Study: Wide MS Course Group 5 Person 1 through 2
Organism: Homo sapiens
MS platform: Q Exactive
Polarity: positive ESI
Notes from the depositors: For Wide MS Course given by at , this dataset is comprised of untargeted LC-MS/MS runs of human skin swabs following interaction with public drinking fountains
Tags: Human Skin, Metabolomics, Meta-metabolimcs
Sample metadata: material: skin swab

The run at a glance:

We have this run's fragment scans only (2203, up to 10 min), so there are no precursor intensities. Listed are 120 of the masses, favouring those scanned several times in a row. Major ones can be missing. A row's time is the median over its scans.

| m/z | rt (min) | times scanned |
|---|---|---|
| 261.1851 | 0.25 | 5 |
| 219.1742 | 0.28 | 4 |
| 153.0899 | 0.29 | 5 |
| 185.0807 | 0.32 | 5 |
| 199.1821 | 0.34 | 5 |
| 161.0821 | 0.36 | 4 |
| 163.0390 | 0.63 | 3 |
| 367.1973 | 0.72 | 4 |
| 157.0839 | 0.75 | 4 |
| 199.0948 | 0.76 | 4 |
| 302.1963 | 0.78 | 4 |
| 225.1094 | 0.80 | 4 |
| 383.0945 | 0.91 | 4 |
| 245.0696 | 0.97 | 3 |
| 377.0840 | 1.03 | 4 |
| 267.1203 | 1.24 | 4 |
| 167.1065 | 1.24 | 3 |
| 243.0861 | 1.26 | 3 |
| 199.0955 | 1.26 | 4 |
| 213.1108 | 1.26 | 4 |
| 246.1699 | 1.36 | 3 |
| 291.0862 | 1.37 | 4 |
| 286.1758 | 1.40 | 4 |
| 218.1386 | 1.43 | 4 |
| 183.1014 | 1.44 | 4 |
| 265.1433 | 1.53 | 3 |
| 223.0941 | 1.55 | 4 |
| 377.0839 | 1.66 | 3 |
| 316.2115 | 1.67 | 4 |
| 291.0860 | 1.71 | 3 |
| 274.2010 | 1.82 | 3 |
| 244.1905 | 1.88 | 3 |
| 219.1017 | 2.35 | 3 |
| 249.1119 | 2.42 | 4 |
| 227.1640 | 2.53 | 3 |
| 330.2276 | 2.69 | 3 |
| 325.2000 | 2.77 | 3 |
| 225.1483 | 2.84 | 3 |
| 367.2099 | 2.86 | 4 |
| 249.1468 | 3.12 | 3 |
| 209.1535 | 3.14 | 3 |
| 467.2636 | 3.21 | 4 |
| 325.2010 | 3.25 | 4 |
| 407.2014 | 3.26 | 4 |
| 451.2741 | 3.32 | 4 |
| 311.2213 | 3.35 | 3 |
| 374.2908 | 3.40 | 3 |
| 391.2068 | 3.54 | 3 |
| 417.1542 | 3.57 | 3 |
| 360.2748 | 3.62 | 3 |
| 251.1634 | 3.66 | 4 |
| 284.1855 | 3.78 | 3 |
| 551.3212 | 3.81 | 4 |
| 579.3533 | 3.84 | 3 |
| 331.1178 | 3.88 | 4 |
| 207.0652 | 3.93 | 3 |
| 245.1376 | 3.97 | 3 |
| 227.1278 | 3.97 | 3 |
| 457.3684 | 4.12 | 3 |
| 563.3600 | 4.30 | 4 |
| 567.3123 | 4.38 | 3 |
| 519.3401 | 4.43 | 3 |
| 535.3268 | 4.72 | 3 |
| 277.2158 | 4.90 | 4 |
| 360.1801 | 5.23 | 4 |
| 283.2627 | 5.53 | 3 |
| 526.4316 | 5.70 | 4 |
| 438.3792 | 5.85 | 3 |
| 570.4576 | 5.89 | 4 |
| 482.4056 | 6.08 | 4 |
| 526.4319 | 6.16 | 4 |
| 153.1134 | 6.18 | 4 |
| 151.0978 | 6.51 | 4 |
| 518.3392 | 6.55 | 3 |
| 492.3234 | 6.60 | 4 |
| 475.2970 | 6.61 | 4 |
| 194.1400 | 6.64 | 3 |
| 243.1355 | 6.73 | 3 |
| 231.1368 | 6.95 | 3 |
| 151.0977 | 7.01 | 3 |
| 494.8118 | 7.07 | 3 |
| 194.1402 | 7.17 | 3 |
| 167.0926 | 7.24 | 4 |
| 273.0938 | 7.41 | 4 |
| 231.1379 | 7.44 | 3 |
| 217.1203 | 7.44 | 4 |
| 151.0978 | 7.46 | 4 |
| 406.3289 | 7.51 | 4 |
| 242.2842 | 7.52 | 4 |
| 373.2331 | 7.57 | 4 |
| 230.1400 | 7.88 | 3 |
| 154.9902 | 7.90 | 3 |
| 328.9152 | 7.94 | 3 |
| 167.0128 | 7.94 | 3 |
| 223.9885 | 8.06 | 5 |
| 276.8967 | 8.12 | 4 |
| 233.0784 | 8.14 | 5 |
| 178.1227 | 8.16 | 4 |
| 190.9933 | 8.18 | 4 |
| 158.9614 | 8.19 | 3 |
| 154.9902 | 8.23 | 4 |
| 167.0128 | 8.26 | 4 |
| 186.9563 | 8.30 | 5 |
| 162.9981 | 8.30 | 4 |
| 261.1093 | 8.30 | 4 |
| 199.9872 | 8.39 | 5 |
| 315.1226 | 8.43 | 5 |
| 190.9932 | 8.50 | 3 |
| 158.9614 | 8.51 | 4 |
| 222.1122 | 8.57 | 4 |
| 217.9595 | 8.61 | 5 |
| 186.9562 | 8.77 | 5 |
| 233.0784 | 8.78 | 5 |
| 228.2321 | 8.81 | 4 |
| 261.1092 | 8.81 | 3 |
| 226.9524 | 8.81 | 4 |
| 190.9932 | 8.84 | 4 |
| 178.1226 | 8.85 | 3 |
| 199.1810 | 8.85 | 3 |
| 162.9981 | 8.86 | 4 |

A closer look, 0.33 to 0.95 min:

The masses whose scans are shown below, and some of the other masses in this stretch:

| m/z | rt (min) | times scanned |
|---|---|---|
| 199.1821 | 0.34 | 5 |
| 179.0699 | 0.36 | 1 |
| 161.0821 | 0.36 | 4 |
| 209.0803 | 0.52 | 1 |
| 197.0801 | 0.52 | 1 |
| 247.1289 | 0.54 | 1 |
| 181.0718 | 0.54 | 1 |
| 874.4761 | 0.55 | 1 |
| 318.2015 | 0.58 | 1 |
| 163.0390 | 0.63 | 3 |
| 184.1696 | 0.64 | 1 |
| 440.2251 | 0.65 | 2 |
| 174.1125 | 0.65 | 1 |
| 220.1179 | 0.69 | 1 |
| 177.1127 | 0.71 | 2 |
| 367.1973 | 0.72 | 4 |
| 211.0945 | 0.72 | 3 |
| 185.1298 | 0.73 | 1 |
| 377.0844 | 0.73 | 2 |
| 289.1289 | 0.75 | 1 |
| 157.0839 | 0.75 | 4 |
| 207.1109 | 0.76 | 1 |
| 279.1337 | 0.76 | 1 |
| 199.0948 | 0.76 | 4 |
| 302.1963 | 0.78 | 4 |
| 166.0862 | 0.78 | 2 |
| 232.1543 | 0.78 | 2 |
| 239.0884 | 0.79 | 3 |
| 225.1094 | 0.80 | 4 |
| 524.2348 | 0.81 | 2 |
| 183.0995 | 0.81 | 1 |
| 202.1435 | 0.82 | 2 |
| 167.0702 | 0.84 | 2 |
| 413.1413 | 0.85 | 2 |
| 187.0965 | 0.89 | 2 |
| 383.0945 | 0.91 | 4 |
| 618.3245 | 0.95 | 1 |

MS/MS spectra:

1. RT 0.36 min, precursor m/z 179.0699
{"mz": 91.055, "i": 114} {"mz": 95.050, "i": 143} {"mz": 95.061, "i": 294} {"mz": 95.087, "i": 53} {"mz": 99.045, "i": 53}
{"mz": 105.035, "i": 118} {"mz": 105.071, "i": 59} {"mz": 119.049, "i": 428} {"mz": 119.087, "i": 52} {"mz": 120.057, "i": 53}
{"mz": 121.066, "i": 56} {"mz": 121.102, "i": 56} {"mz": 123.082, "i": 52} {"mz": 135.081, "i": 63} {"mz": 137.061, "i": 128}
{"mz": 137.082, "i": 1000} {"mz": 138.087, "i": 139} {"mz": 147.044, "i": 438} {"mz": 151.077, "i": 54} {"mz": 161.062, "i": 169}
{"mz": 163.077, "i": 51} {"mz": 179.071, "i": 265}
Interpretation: Ion formula C10H11O3+; adduct and structure open. Another ion of the same compound would help confirm this.

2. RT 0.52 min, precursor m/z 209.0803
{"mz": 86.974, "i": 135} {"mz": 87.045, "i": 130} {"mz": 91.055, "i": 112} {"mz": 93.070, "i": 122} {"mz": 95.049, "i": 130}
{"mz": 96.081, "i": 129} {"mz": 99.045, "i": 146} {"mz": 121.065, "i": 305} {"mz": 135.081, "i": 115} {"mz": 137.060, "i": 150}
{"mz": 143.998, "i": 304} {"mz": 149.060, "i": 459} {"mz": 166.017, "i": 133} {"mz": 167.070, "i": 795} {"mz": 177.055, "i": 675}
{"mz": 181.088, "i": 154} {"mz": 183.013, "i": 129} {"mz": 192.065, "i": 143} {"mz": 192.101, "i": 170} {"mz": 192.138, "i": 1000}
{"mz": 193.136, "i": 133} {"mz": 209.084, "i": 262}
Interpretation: Mass differences fit CH4O to 177.055, C2H2O to 167.070, C2H4O2 to 149.060. By mass alone: 121.065 C8H9O+, 99.045 C5H7O2+, 95.049 C6H7O+, 93.070 C7H9+, 91.055 C7H7+, 87.045 C4H7O2+.

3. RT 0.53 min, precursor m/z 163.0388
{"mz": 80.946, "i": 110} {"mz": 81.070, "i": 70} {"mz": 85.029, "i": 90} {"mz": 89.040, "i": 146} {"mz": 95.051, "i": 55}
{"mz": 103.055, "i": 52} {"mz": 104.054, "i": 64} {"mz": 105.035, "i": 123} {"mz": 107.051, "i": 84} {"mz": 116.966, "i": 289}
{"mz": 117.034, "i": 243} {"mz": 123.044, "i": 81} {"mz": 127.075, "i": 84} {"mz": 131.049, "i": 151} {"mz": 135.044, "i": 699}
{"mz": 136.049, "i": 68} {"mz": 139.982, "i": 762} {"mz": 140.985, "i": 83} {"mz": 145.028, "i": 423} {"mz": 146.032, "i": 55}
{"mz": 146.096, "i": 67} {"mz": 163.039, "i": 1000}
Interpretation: Ion C9H7O3+, likely [M+H]+ of C9H6O3; structure open.

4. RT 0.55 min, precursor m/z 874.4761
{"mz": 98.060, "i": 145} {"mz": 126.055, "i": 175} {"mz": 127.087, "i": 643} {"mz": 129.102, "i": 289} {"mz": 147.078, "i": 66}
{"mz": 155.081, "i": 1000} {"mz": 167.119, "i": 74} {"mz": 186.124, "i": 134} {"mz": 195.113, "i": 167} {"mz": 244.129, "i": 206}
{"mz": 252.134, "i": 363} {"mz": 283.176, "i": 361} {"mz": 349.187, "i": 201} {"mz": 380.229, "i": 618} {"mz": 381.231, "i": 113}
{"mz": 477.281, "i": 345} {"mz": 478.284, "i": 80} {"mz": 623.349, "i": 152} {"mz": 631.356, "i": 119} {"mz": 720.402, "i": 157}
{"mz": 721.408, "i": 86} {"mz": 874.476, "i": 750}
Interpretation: Ion C40H64N11O11+, likely [M+H]+ of C40H63N11O11; structure open. Likely class: Polypeptides.
Candidates for C40H63N11O11 [M+H]+, with the chance of each: 0.14 NCCCCC(NC(=O)CNC(=O)C1CCCN1C(=O)C1CCCN1C(=O)C1CCCN1C(=O)C1CCCN1C(=O)CN)C(=O)N1CCCC1C(=O)NC(CCC(N)=O)C(=O)O (in silico); 0.86 not listed
Annotated peaks: m/z 98.060 C5H8NO+; m/z 126.055 C6H8NO2+; m/z 127.087 C6H11N2O+; m/z 129.102 C6H13N2O+; m/z 155.081 C7H11N2O2+; m/z 167.119 C9H15N2O+; m/z 186.124 C8H16N3O2+; m/z 195.113 C10H15N2O2+; m/z 244.129 C10H18N3O4+; m/z 252.134 C12H18N3O3+; m/z 874.476 C40H64N11O11+ (precursor)

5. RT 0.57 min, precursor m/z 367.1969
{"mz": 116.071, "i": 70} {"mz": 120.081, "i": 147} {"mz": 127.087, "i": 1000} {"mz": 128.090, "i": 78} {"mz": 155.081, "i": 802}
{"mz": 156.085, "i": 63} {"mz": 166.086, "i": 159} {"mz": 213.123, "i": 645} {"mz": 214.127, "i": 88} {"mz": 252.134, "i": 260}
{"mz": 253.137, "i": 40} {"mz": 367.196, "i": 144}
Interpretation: Likely NCC(=O)N1CCCC1C(=O)N1CCCC1C(=O)N1CCCC1C(=O)O or a close isomer (C17H26N4O5, [M+H]+). Likely class: Polypeptides.
Annotated peaks: m/z 116.071 C5H10NO2+; m/z 120.081 C8H10N+; m/z 127.087 C6H11N2O+; m/z 155.081 C7H11N2O2+; m/z 166.086 C9H12NO2+; m/z 213.123 C10H17N2O3+; m/z 252.134 C12H18N3O3+; m/z 367.196 C17H27N4O5+ (precursor)

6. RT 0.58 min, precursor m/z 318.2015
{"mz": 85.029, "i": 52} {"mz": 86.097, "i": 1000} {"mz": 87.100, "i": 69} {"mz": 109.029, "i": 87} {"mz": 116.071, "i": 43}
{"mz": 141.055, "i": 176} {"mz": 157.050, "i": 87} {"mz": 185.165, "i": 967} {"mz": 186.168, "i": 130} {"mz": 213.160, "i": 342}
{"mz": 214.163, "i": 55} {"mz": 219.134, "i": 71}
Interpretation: [M+H]+ of C14H27N3O5; a weak lead is Ile-Ser-Val, CCC(C)C(N)C(=O)NC(CO)C(=O)NC(C(=O)O)C(C)C or something close to it. Likely class: Polypeptides.
Annotated peaks: m/z 85.029 C4H5O2+; m/z 86.097 C5H12N+; m/z 109.029 C6H5O2+; m/z 116.071 C5H10NO2+; m/z 141.055 C7H9O3+; m/z 157.050 C7H9O4+; m/z 185.165 C10H21N2O+; m/z 213.160 C11H21N2O2+; m/z 219.134 C9H19N2O4+

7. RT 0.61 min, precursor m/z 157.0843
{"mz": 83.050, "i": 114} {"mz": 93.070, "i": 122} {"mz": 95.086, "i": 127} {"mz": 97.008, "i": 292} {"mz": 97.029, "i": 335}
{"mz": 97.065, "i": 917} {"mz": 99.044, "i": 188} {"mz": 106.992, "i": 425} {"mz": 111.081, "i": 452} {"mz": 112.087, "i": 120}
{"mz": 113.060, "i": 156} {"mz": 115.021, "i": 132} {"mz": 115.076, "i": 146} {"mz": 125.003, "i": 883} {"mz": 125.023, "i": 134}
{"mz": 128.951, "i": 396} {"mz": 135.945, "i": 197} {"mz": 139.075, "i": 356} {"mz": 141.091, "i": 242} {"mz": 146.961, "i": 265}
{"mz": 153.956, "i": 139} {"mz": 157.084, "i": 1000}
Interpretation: Ion formula probably C6H14NaO3+. The call may need more than this one scan. Much of the strong signal is not assigned to this ion.

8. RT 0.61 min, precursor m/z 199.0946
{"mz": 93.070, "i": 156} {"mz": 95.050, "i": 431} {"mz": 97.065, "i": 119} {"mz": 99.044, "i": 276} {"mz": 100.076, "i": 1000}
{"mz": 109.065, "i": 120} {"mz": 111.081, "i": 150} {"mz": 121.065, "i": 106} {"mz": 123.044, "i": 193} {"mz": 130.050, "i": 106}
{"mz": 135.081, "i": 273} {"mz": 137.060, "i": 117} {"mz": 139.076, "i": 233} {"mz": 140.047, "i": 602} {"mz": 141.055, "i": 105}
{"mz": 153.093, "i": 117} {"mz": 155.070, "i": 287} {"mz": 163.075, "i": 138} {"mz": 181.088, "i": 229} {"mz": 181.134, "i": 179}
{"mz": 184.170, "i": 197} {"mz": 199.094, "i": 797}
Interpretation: Ion formula probably C8H16NaO4+. Another ion of the same compound would help confirm this.

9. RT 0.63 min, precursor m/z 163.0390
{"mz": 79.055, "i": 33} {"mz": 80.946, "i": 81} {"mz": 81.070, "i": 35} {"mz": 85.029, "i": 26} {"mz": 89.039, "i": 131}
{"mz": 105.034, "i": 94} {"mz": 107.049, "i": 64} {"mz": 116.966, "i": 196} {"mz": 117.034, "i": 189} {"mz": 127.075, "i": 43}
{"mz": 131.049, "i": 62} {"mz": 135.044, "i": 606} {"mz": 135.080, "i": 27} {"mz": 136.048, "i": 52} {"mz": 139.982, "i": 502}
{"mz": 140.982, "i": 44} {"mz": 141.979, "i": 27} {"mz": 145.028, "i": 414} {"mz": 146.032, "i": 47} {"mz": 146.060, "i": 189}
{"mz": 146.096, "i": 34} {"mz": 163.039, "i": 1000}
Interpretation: Ion C9H7O3+, likely [M+H]+ of C9H6O3; structure open.
Candidates, with the chance of each: 0.06 Caffeic acid, O=C(O)C=Cc1ccc(O)c(O)c1 as [M+H-H2O]+; 0.05 3a,4-dihydroindene-1,2,3-trione, O=C1C(=O)C2=CC=CCC2C1=O as [M+H]+; 0.03 2-hydroxycyclohepta[b]furan-8-one, O=c1ccccc2cc(O)oc12 as [M+H]+; 0.86 not listed
Annotated peaks: m/z 79.055 C6H7+; m/z 89.039 C7H5+; m/z 105.034 C7H5O+; m/z 107.049 C7H7O+; m/z 117.034 C8H5O+; m/z 135.044 C8H7O2+; m/z 145.028 C9H5O2+; m/z 163.039 C9H7O3+ (precursor)

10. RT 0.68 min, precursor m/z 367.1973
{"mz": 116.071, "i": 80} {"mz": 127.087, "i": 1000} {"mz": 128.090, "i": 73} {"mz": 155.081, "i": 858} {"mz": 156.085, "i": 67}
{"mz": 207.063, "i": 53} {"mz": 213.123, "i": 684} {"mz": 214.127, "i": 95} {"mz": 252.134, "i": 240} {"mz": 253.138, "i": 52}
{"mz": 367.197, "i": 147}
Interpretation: [M+H]+ of C17H26N4O5; a weak lead is NCC(=O)N1CCCC1C(=O)N1CCCC1C(=O)N1CCCC1C(=O)O or something close to it. Likely class: Polypeptides.
Annotated peaks: m/z 116.071 C5H10NO2+; m/z 127.087 C6H11N2O+; m/z 155.081 C7H11N2O2+; m/z 213.123 C10H17N2O3+; m/z 252.134 C12H18N3O3+; m/z 367.197 C17H27N4O5+ (precursor)

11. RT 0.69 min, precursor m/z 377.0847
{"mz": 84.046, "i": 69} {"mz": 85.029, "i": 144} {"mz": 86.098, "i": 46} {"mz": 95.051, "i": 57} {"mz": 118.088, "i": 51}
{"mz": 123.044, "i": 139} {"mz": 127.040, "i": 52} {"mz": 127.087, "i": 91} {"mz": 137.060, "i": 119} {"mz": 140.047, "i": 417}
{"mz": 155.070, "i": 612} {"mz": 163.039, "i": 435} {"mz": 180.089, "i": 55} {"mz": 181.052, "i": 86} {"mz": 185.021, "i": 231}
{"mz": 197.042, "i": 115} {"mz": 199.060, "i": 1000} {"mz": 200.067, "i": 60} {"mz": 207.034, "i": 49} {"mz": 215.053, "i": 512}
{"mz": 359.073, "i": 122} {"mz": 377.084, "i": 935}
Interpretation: Likely Chlorogenic Acid, O=C(C=Cc1ccc(O)c(O)c1)OC1CC(O)(C(=O)O)CC(O)C1O or a close isomer (C16H18O9, [M+Na]+).
Candidates for C16H18O9 [M+Na]+, with the chance of each: 0.28 Chlorogenic Acid, O=C(C=Cc1ccc(O)c(O)c1)OC1CC(O)(C(=O)O)CC(O)C1O; 0.08 Cryptochlorogenic acid, O=C(C=Cc1ccc(O)c(O)c1)OC1C(O)CC(O)(C(=O)O)CC1O; 0.05 O=COC1(O)CC(O)C(OC(=O)C=Cc2ccc(O)c(O)c2)C(O)C1; 0.05 1-Caffeoylquinic acid, O=C(C=Cc1ccc(O)c(O)c1)OC1(C(=O)O)CC(O)C(O)C(O)C1; 0.04 O=C(C=Cc1ccc(O)c(O)c1)OC1CC(O)C(C(=O)O)C(O)C1O; 0.50 not listed
Annotated peaks: m/z 85.029 C4H5O2+; m/z 123.044 C7H7O2+; m/z 137.060 C8H9O2+; m/z 140.047 C7H8O3+•; m/z 155.070 C8H11O3+; m/z 163.039 C9H7O3+; m/z 185.021 C9H6NaO3+; m/z 197.042 C7H10NaO5+; m/z 199.060 C9H11O5+; m/z 215.053 C7H12NaO6+; m/z 359.073 C16H16NaO8+; m/z 377.084 C16H18NaO9+ (precursor)

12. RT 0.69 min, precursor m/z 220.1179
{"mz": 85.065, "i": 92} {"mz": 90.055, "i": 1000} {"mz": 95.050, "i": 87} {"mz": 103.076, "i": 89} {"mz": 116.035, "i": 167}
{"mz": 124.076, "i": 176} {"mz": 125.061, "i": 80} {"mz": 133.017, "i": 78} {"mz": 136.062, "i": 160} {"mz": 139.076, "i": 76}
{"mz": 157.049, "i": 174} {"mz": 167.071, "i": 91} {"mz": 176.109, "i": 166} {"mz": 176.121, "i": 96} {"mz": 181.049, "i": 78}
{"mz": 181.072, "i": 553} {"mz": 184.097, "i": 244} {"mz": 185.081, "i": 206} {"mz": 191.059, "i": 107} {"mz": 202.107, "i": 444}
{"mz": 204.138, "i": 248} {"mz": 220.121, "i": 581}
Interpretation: Mass differences fit H2O to 202.107, H2O + NH3 to 185.081, 2 H2O to 184.097. By mass alone: 136.062 C5H6N5+, 116.035 C4H6NO3+, 103.076 C5H11O2+, 90.055 C3H8NO2+, 85.065 C5H9O+. Often a marker: 136.062 (protonated adenine); isomers are possible.

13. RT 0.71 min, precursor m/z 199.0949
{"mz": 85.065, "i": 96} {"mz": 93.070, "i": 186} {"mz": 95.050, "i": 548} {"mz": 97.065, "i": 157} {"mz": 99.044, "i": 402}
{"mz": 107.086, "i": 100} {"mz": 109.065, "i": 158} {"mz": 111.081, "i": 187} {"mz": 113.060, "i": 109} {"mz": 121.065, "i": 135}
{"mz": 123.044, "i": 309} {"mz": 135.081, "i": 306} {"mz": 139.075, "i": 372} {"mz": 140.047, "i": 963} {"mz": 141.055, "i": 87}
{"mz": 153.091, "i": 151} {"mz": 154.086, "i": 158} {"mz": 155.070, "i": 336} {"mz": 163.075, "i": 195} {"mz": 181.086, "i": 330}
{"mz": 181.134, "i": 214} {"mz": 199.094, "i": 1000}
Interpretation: Mass differences fit H2O to 181.086. By mass alone: 155.070 C8H11O3+, 141.055 C7H9O3+, 123.044 C7H7O2+, 121.065 C8H9O+, 113.060 C6H9O2+, 111.081 C7H11O+, 109.065 C7H9O+, 107.086 C8H11+, 99.044 C5H7O2+, 85.065 C5H9O+.

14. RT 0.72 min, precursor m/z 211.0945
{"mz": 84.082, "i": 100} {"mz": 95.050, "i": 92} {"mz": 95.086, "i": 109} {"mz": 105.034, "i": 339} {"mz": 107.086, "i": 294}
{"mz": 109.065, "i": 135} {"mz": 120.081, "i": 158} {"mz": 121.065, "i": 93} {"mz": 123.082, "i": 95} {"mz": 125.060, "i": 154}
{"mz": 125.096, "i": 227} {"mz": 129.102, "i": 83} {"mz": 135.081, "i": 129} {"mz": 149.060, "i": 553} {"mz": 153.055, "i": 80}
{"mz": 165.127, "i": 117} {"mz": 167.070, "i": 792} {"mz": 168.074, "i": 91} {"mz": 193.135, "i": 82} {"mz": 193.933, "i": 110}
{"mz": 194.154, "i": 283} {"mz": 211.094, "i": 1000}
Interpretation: By mass alone: 153.055 C8H9O3+, 129.102 C6H13N2O+, 120.081 C8H10N+, 95.086 C7H11+. Often a marker: 120.081 (phenylalanine immonium); isomers are possible.

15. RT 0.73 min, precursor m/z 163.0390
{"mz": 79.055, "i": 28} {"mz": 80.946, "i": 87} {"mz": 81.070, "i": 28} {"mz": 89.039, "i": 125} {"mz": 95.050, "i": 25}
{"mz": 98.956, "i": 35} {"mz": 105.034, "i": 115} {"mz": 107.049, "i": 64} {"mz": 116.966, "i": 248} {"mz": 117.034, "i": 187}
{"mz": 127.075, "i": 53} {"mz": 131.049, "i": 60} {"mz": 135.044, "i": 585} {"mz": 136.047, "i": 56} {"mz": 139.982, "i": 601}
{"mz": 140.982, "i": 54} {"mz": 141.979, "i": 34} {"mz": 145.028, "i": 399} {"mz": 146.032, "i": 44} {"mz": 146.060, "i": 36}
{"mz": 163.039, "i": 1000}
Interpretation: Ion C9H7O3+, likely [M+H]+ of C9H6O3; structure open.
Candidates, with the chance of each: 0.06 Caffeic acid, O=C(O)C=Cc1ccc(O)c(O)c1 as [M+H-H2O]+; 0.05 3a,4-dihydroindene-1,2,3-trione, O=C1C(=O)C2=CC=CCC2C1=O as [M+H]+; 0.03 2-hydroxycyclohepta[b]furan-8-one, O=c1ccccc2cc(O)oc12 as [M+H]+; 0.86 not listed
Annotated peaks: m/z 79.055 C6H7+; m/z 89.039 C7H5+; m/z 105.034 C7H5O+; m/z 107.049 C7H7O+; m/z 117.034 C8H5O+; m/z 135.044 C8H7O2+; m/z 145.028 C9H5O2+; m/z 163.039 C9H7O3+ (precursor)

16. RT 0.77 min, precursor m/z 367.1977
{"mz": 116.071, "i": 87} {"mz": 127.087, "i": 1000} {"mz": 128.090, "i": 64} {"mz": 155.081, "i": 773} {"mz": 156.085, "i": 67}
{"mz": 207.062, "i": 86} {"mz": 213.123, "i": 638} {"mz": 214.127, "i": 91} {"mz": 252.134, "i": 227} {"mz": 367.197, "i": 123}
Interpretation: [M+H]+ of C17H26N4O5; a weak lead is NCC(=O)N1CCCC1C(=O)N1CCCC1C(=O)N1CCCC1C(=O)O or something close to it. Likely class: Polypeptides.
Annotated peaks: m/z 116.071 C5H10NO2+; m/z 127.087 C6H11N2O+; m/z 155.081 C7H11N2O2+; m/z 213.123 C10H17N2O3+; m/z 252.134 C12H18N3O3+; m/z 367.197 C17H27N4O5+ (precursor)

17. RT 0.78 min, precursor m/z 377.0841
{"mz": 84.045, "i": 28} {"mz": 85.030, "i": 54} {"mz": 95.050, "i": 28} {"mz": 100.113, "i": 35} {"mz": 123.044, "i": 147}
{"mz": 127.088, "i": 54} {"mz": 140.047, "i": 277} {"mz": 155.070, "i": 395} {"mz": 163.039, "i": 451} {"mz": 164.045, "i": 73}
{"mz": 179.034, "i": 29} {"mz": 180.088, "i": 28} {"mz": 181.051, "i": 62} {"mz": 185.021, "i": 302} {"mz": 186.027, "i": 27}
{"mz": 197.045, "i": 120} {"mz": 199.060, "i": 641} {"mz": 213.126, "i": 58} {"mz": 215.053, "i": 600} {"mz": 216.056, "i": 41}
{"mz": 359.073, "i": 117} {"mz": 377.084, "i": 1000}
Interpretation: Likely Chlorogenic Acid, O=C(C=Cc1ccc(O)c(O)c1)OC1CC(O)(C(=O)O)CC(O)C1O or a close isomer (C16H18O9, [M+Na]+). A better scan would help confirm this.
Candidates for C16H18O9 [M+Na]+, with the chance of each: 0.25 Chlorogenic Acid, O=C(C=Cc1ccc(O)c(O)c1)OC1CC(O)(C(=O)O)CC(O)C1O; 0.07 Cryptochlorogenic acid, O=C(C=Cc1ccc(O)c(O)c1)OC1C(O)CC(O)(C(=O)O)CC1O; 0.05 O=COC1(O)CC(O)C(OC(=O)C=Cc2ccc(O)c(O)c2)C(O)C1; 0.05 1-Caffeoylquinic acid, O=C(C=Cc1ccc(O)c(O)c1)OC1(C(=O)O)CC(O)C(O)C(O)C1; 0.03 O=C(C=Cc1ccc(O)c(O)c1)OC1CC(O)C(C(=O)O)C(O)C1O; 0.55 not listed
Annotated peaks: m/z 123.044 C7H7O2+; m/z 140.047 C7H8O3+•; m/z 155.070 C8H11O3+; m/z 163.039 C9H7O3+; m/z 179.034 C9H7O4+; m/z 185.021 C9H6NaO3+; m/z 197.045 C9H9O5+; m/z 199.060 C9H11O5+; m/z 215.053 C7H12NaO6+; m/z 359.073 C16H16NaO8+; m/z 377.084 C16H18NaO9+ (precursor)

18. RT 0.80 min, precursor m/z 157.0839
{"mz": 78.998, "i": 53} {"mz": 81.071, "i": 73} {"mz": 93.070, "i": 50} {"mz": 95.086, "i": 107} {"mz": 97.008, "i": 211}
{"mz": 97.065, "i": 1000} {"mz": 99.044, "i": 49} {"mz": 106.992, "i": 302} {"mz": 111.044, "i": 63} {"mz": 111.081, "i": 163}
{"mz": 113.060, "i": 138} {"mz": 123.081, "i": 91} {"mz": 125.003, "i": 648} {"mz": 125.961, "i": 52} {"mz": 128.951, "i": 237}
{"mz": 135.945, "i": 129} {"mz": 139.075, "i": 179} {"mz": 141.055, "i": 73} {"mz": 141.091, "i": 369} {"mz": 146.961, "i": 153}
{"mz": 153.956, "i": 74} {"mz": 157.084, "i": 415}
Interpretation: Ion formula probably C6H14NaO3+. The call may need more than this one scan. Much of the strong signal is not assigned to this ion.

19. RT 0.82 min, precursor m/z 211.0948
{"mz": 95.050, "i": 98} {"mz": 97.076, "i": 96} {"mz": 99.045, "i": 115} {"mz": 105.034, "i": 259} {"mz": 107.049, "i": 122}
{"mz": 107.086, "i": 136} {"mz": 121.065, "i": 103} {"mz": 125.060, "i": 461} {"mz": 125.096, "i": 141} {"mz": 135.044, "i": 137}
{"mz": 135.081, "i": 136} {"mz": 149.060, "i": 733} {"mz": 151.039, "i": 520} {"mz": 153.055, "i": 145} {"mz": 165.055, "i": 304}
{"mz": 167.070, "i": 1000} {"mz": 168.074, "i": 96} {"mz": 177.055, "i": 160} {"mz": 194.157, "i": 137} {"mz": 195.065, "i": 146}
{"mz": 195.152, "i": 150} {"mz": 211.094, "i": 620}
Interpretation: Ion formula probably C9H16NaO4+. The call may need more than this one scan.

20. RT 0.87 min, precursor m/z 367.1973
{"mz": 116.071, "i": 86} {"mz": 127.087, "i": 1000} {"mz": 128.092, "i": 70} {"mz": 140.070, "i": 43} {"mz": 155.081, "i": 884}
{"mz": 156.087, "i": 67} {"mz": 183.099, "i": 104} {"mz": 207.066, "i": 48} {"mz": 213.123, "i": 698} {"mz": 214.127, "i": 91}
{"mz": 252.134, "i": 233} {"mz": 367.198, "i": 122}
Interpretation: [M+H]+ of C17H26N4O5; a weak lead is NCC(=O)N1CCCC1C(=O)N1CCCC1C(=O)N1CCCC1C(=O)O or something close to it. Likely class: Polypeptides.
Annotated peaks: m/z 116.071 C5H10NO2+; m/z 127.087 C6H11N2O+; m/z 140.070 C7H10NO2+; m/z 155.081 C7H11N2O2+; m/z 183.099 C8H13N3O2+•; m/z 207.066 C11H11O4+; m/z 213.123 C10H17N2O3+; m/z 252.134 C12H18N3O3+; m/z 367.198 C17H27N4O5+ (precursor)

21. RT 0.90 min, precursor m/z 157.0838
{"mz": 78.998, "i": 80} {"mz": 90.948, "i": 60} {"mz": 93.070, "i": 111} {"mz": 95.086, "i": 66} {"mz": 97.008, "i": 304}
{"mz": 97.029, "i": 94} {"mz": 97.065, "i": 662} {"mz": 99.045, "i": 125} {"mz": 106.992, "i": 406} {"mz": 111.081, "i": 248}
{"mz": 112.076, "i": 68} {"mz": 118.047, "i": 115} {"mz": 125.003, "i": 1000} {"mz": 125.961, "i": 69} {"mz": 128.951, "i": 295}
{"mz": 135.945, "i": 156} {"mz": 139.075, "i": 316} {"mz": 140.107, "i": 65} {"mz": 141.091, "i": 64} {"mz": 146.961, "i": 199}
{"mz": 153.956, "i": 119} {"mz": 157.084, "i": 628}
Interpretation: Ion formula probably C6H14NaO3+. The call may need more than this one scan. Much of the strong signal is not assigned to this ion.

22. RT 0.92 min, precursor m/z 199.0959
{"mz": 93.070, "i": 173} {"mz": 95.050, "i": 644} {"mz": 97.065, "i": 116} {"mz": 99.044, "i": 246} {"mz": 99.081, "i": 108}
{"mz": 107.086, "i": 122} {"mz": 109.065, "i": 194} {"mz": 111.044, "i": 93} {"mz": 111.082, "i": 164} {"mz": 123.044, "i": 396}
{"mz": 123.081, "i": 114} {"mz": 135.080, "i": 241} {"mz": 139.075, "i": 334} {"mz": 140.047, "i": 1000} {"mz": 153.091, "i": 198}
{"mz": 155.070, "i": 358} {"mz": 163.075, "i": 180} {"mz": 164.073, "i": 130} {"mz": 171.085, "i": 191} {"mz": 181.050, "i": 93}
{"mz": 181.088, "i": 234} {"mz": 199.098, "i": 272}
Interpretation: Ion C10H15O4+, likely [M+H]+ of C10H14O4; structure open. A better scan would help confirm this.
Annotated peaks: m/z 93.070 C7H9+; m/z 95.050 C6H7O+; m/z 97.065 C6H9O+; m/z 99.044 C5H7O2+; m/z 99.081 C6H11O+; m/z 107.086 C8H11+; m/z 109.065 C7H9O+; m/z 111.044 C6H7O2+; m/z 123.044 C7H7O2+; m/z 139.075 C8H11O2+; m/z 140.047 C7H8O3+•; m/z 153.091 C9H13O2+; m/z 155.070 C8H11O3+; m/z 163.075 C10H11O2+; m/z 199.098 C10H15O4+ (precursor)

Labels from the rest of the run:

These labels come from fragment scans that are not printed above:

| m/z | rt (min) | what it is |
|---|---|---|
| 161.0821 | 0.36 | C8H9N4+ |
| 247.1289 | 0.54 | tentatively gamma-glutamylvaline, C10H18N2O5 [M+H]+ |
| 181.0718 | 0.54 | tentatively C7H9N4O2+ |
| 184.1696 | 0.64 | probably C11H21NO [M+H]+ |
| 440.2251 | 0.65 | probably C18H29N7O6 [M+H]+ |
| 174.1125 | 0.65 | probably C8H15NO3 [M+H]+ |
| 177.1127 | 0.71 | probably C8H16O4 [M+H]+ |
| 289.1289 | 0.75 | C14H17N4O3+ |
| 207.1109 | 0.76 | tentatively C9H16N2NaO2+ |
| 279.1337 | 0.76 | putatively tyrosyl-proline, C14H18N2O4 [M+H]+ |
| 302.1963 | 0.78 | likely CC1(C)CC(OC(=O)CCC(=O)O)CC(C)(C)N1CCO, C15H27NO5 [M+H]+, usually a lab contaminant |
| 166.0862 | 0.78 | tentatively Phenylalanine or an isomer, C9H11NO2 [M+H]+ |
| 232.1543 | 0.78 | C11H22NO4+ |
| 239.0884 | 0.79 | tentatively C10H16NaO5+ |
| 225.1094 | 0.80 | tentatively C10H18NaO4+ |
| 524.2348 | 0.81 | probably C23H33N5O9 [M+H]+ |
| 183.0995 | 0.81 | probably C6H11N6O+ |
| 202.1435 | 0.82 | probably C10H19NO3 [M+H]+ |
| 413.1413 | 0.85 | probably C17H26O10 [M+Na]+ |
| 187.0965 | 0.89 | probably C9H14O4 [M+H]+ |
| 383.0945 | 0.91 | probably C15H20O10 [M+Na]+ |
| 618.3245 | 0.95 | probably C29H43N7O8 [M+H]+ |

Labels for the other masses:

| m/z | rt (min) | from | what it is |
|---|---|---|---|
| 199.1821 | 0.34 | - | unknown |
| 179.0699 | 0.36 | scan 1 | probably C10H11O3+ |
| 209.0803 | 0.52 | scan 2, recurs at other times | unknown (perhaps background, or a peak's tail) |
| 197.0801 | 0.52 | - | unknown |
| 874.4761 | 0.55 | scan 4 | probably C40H63N11O11 [M+H]+ |
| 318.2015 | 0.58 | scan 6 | tentatively Ile-Ser-Val or an isomer, C14H27N3O5 [M+H]+ |
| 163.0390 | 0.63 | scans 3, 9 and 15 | probably C9H6O3 [M+H]+ |
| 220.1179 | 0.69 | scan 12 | unknown |
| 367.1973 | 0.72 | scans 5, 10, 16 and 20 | likely NCC(=O)N1CCCC1C(=O)N1CCCC1C(=O)N1CCCC1C(=O)O or an isomer, C17H26N4O5 [M+H]+ |
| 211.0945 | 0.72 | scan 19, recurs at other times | tentatively C9H16NaO4+ (perhaps background, or a peak's tail) |
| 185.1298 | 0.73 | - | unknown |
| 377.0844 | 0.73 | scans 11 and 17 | likely Chlorogenic Acid or an isomer, C16H18O9 [M+Na]+ |
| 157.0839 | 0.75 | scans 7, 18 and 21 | tentatively C6H14NaO3+ (the spectrum may be mixed) |
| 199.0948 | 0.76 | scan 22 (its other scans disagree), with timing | probably C10H14O4 [M+H]+, though it may just be [M+Na]+ of the molecule that gives 177.1127 (C8H16O4) |
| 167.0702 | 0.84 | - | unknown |